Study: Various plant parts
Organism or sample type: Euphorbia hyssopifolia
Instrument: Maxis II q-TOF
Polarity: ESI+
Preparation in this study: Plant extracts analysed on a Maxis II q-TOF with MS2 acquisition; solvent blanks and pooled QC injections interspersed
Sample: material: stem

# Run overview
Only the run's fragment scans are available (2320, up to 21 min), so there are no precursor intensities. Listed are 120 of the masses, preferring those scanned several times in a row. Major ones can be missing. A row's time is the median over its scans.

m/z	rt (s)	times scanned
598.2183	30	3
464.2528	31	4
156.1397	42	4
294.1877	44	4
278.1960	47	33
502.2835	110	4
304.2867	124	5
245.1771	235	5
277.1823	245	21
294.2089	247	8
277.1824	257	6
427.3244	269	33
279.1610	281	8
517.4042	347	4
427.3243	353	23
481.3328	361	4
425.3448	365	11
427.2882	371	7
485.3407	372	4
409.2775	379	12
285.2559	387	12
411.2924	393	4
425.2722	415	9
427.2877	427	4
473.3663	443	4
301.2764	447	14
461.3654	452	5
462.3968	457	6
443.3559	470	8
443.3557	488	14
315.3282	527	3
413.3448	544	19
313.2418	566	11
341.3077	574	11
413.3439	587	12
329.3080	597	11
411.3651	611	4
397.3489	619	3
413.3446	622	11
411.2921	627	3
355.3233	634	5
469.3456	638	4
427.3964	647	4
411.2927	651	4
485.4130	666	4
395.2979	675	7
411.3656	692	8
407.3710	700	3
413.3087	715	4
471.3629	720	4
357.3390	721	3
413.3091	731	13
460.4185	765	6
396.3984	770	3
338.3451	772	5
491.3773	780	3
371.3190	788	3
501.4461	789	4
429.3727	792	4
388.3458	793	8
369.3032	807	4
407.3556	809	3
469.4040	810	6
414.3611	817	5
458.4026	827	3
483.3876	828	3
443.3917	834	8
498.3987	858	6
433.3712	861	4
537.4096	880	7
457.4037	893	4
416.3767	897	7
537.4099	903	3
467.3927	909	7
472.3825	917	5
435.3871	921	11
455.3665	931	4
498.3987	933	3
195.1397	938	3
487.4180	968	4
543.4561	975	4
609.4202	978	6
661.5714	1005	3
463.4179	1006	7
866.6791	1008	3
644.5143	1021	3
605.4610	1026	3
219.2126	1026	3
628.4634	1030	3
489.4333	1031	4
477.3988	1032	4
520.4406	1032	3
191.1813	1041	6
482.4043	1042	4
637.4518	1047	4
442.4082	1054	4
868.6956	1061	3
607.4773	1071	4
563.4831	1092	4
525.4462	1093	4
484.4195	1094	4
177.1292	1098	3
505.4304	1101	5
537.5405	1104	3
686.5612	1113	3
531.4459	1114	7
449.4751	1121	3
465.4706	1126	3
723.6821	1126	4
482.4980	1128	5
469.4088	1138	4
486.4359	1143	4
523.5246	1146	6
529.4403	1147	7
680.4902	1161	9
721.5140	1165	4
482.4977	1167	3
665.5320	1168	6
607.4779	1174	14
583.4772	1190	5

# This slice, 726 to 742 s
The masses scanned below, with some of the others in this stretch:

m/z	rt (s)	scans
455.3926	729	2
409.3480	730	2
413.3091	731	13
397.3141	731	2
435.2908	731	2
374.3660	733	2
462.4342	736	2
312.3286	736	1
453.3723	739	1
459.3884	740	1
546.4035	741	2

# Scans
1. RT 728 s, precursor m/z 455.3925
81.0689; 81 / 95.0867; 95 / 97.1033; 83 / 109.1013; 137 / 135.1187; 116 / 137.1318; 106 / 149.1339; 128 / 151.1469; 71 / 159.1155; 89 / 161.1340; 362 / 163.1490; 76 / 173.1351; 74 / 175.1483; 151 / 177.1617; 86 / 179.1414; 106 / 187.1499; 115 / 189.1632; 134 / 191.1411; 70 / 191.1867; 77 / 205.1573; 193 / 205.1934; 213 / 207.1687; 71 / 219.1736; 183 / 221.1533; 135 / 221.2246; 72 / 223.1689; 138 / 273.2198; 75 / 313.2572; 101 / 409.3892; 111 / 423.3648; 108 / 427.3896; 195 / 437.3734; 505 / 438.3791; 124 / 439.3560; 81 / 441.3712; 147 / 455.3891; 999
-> Ion formula C31H51O2+; adduct and structure open. A better scan would help confirm this.

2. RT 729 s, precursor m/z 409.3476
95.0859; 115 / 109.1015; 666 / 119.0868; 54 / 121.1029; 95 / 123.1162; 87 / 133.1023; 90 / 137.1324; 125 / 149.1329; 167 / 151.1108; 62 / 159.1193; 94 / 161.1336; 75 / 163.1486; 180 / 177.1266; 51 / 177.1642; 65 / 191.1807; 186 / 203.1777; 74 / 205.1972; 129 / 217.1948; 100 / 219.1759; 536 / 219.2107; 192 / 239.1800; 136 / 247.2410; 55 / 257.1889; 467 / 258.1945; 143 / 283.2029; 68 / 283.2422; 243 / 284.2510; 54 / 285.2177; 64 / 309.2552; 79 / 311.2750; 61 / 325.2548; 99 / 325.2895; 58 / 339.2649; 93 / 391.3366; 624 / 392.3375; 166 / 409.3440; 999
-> Ion formula probably C29H45O+. A better scan would help confirm this.
Peak formulas, by exact mass:
m/z 95.0859 C7H11+
m/z 109.1015 C8H13+
m/z 137.1324 C10H17+
m/z 151.1108 C10H15O+
m/z 177.1266 C12H17O+
m/z 177.1642 C13H21+
m/z 217.1948 C16H25+
m/z 219.2107 C16H27+
m/z 239.1800 C18H23+
m/z 247.2410 C18H31+
m/z 257.1889 C18H25O+
m/z 283.2422 C21H31+
m/z 325.2895 C24H37+ loss of C5H8O
m/z 391.3366 C29H43+ loss of H2O
m/z 409.3440 C29H45O+ (precursor)

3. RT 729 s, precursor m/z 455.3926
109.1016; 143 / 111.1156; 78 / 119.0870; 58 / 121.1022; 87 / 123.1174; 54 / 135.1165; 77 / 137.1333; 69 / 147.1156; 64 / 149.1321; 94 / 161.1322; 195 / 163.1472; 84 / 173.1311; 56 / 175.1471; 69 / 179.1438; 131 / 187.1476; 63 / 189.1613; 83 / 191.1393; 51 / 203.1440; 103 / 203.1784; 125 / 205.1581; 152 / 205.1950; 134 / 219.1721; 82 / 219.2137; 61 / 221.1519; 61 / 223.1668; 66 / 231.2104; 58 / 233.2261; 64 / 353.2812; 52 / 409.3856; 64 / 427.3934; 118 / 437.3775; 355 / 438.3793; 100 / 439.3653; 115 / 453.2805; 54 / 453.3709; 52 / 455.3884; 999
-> Ion formula C31H51O2+; adduct and structure open.
Peak formulas, by exact mass:
m/z 109.1016 C8H13+
m/z 137.1333 C10H17+
m/z 161.1322 C12H17+
m/z 179.1438 C12H19O+
m/z 187.1476 C14H19+
m/z 203.1440 C14H19O+
m/z 205.1581 C14H21O+
m/z 205.1950 C15H25+
m/z 231.2104 C17H27+
m/z 233.2261 C17H29+
m/z 427.3934 C30H51O+ loss of CO
m/z 437.3775 C31H49O+ loss of H2O
m/z 455.3884 C31H51O2+ (precursor)

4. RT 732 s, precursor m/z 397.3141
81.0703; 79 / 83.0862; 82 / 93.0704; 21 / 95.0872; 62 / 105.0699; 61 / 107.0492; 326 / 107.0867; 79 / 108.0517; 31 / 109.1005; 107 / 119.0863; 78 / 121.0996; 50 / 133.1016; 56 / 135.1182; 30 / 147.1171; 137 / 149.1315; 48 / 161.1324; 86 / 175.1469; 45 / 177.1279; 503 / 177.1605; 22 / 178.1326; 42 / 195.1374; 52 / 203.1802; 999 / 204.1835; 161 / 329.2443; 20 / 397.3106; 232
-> Ion formula probably C27H41O2+. Possibly formed in the source.
Peak formulas, by exact mass:
m/z 81.0703 C6H9+
m/z 83.0862 C6H11+
m/z 105.0699 C8H9+
m/z 107.0492 C7H7O+
m/z 109.1005 C8H13+
m/z 119.0863 C9H11+
m/z 133.1016 C10H13+
m/z 161.1324 C12H17+
m/z 177.1279 C12H17O+
m/z 195.1374 C12H19O2+
m/z 397.3106 C27H41O2+ (precursor)

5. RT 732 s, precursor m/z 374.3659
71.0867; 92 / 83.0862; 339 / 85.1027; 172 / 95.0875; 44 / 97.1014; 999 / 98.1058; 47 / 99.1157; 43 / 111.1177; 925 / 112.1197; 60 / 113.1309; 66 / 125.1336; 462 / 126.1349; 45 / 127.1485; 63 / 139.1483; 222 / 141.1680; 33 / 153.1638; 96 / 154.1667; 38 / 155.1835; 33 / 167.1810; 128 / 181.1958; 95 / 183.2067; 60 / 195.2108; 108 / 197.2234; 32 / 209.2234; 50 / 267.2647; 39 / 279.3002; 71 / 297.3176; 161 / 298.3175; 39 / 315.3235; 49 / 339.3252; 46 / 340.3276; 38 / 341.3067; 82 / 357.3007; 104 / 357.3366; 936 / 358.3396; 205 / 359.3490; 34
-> Likely formula C22H44O3 ([M+NH4]+, ion C22H48NO3+).
Peak formulas, by exact mass:
m/z 83.0862 C6H11+
m/z 97.1014 C7H13+
m/z 111.1177 C8H15+
m/z 127.1485 C9H19+
m/z 139.1483 C10H19+
m/z 153.1638 C11H21+
m/z 181.1958 C13H25+
m/z 195.2108 C14H27+
m/z 339.3252 C22H43O2+ loss of H2O + NH3
m/z 357.3366 C22H45O3+ loss of NH3

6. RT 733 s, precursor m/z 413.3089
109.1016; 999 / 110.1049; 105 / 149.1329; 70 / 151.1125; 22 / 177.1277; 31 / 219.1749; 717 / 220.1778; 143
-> Ion formula probably C27H41O3+.
Peak formulas, by exact mass:
m/z 109.1016 C8H13+
m/z 219.1749 C15H23O+
Possible structures for C27H40O3 [M+H]+ (probability):
CCCCC=CC(C)=CC=CC(=O)OC1CCC2CC(=O)C(=C(C)C)CC2(C)C1C (in silico) (8%)
CC=CCCC=CCCC=CC(=O)OC(=O)C=C(C)CCC=C(C)CCC=C(C)C (6%)
other (86%)

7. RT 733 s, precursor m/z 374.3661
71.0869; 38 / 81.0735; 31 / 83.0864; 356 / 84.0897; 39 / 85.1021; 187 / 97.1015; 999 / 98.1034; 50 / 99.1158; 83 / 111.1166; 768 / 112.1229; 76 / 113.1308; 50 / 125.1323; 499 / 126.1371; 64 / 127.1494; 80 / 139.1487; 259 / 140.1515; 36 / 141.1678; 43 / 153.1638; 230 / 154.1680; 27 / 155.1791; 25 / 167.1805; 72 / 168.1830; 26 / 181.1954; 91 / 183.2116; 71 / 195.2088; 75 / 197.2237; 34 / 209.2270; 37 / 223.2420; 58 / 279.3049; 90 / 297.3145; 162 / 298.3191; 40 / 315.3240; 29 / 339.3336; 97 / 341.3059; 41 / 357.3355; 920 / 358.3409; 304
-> Likely formula C22H44O3 ([M+NH4]+, ion C22H48NO3+).
Peak formulas, by exact mass:
m/z 83.0864 C6H11+
m/z 85.1021 C6H13+
m/z 97.1015 C7H13+
m/z 111.1166 C8H15+
m/z 125.1323 C9H17+
m/z 139.1487 C10H19+
m/z 153.1638 C11H21+
m/z 181.1954 C13H25+
m/z 183.2116 C13H27+
m/z 279.3049 C20H39+
m/z 297.3145 C20H41O+ loss of C2H7NO2
m/z 357.3355 C22H45O3+ loss of NH3

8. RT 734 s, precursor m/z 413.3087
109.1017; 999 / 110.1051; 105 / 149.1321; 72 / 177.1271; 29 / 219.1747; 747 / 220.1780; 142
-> Ion formula probably C27H41O3+.
Peak formulas, by exact mass:
m/z 109.1017 C8H13+
m/z 219.1747 C15H23O+

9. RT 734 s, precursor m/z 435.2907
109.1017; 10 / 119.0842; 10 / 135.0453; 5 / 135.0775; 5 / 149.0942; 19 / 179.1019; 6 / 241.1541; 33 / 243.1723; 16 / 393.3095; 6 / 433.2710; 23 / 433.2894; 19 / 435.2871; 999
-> Ion formula probably C27H40NaO3+. Another ion of the same compound would help confirm this.

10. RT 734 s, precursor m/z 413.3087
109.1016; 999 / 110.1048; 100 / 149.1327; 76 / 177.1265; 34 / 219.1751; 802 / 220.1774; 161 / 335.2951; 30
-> Ion formula probably C27H41O3+.
Peak formulas, by exact mass:
m/z 109.1016 C8H13+
m/z 219.1751 C15H23O+
Possible structures for C27H40O3 [M+H]+ (probability):
CCCCC=CC(C)=CC=CC(=O)OC1CCC2CC(=O)C(=C(C)C)CC2(C)C1C (in silico) (8%)
CC=CCCC=CCCC=CC(=O)OC(=O)C=C(C)CCC=C(C)CCC=C(C)C (6%)
other (86%)

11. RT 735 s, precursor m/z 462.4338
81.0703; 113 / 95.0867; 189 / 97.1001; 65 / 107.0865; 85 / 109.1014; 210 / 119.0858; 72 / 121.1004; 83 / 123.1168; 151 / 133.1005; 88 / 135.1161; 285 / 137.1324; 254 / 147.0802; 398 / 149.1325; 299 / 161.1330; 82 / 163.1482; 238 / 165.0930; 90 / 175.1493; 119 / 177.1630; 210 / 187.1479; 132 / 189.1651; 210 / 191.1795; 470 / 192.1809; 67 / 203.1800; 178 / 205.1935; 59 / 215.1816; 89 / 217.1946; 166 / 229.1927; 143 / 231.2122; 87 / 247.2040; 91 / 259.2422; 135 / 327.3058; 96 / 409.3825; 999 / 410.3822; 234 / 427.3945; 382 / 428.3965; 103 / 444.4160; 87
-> Likely formula C30H52O2 ([M+NH4]+, ion C30H56NO2+).
Peak formulas, by exact mass:
m/z 81.0703 C6H9+
m/z 109.1014 C8H13+
m/z 119.0858 C9H11+
m/z 133.1005 C10H13+
m/z 137.1324 C10H17+
m/z 147.0802 C10H11O+
m/z 161.1330 C12H17+
m/z 177.1630 C13H21+
m/z 187.1479 C14H19+
m/z 191.1795 C14H23+
m/z 217.1946 C16H25+
m/z 259.2422 C19H31+
m/z 409.3825 C30H49+ loss of 2 H2O + NH3
m/z 427.3945 C30H51O+ loss of H2O + NH3

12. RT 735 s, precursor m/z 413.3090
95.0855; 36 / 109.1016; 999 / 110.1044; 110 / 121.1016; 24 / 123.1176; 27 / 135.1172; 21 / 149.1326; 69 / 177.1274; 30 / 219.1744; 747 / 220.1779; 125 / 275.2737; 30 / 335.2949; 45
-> Ion formula probably C27H41O3+.
Peak formulas, by exact mass:
m/z 109.1016 C8H13+
m/z 219.1744 C15H23O+
Possible structures for C27H40O3 [M+H]+ (probability):
CCCCC=CC(C)=CC=CC(=O)OC1CCC2CC(=O)C(=C(C)C)CC2(C)C1C (in silico) (8%)
CC=CCCC=CCCC=CC(=O)OC(=O)C=C(C)CCC=C(C)CCC=C(C)C (6%)
other (86%)

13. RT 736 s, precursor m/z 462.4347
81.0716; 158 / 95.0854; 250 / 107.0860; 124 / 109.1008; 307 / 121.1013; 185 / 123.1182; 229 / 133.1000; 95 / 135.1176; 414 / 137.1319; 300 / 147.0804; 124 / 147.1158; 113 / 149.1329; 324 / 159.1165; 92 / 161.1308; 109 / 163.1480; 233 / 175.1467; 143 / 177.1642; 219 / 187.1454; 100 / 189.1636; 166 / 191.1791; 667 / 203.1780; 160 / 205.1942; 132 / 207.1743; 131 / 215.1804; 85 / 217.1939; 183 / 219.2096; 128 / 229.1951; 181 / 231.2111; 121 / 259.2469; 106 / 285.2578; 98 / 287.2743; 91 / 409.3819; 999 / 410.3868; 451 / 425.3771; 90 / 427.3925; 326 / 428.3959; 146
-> Likely formula C30H52O2 ([M+NH4]+, ion C30H56NO2+).
Peak formulas, by exact mass:
m/z 95.0854 C7H11+
m/z 107.0860 C8H11+
m/z 109.1008 C8H13+
m/z 137.1319 C10H17+
m/z 147.0804 C10H11O+
m/z 159.1165 C12H15+
m/z 177.1642 C13H21+
m/z 189.1636 C14H21+
m/z 191.1791 C14H23+
m/z 205.1942 C15H25+
m/z 207.1743 C14H23O+
m/z 215.1804 C16H23+
m/z 229.1951 C17H25+
m/z 231.2111 C17H27+
m/z 287.2743 C21H35+
m/z 409.3819 C30H49+ loss of 2 H2O + NH3
m/z 427.3925 C30H51O+ loss of H2O + NH3

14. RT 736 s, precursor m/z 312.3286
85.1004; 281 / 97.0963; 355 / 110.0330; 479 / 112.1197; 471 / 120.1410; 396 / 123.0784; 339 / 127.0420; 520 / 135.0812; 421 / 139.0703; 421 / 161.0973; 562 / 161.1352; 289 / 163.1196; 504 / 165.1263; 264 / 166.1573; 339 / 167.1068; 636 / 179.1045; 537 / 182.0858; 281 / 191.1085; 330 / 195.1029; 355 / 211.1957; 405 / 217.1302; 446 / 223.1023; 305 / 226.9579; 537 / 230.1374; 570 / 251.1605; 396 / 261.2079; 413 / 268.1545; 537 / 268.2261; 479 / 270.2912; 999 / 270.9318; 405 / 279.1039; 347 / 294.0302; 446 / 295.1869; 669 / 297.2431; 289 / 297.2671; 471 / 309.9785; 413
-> Small ions: 85.1004 C6H13+. Formula: undetermined. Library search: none.

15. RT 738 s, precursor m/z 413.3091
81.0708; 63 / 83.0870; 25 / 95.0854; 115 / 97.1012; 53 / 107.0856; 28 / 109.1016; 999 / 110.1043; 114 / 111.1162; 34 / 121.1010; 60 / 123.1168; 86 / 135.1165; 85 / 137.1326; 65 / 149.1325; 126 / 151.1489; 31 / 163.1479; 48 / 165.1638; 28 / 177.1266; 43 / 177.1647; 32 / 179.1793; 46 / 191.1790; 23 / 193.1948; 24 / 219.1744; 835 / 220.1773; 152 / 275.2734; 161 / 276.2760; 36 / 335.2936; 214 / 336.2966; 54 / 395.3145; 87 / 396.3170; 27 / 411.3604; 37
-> Ion formula probably C27H41O3+.
Peak formulas, by exact mass:
m/z 81.0708 C6H9+
m/z 95.0854 C7H11+
m/z 97.1012 C7H13+
m/z 109.1016 C8H13+
m/z 137.1326 C10H17+
m/z 177.1266 C12H17O+
m/z 179.1793 C13H23+
m/z 219.1744 C15H23O+
m/z 275.2734 C20H35+
Possible structures for C27H40O3 [M+H]+ (probability):
CCCCC=CC(C)=CC=CC(=O)OC1CCC2CC(=O)C(=C(C)C)CC2(C)C1C (in silico) (8%)
CC=CCCC=CCCC=CC(=O)OC(=O)C=C(C)CCC=C(C)CCC=C(C)C (6%)
other (86%)

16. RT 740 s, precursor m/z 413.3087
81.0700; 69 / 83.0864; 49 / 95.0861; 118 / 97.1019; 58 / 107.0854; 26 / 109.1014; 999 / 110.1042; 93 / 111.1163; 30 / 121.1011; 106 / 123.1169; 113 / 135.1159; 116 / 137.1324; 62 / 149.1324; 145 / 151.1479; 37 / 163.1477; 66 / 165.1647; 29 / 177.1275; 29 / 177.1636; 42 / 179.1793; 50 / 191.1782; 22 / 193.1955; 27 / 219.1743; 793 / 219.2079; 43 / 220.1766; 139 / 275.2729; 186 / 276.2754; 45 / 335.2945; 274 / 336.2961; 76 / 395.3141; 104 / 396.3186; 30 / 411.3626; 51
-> Ion formula probably C27H41O3+.
Peak formulas, by exact mass:
m/z 81.0700 C6H9+
m/z 83.0864 C6H11+
m/z 95.0861 C7H11+
m/z 97.1019 C7H13+
m/z 109.1014 C8H13+
m/z 137.1324 C10H17+
m/z 177.1636 C13H21+
m/z 179.1793 C13H23+
m/z 219.1743 C15H23O+
m/z 275.2729 C20H35+
Possible structures for C27H40O3 [M+H]+ (probability):
CCCCC=CC(C)=CC=CC(=O)OC1CCC2CC(=O)C(=C(C)C)CC2(C)C1C (in silico) (8%)
CC=CCCC=CCCC=CC(=O)OC(=O)C=C(C)CCC=C(C)CCC=C(C)C (6%)
other (86%)

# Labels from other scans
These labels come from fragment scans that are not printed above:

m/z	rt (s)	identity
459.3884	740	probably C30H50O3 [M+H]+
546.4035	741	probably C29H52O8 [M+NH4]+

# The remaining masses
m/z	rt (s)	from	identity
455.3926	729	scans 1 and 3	probably C31H51O2+
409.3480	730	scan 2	tentatively C29H45O+
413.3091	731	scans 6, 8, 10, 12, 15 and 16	tentatively C27H41O3+
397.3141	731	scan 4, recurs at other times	tentatively C27H41O2+ (perhaps background, or a peak's tail)
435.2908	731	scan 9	tentatively C27H40NaO3+
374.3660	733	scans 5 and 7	probably C22H44O3 [M+NH4]+
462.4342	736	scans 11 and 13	probably C30H52O2 [M+NH4]+
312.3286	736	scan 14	unknown
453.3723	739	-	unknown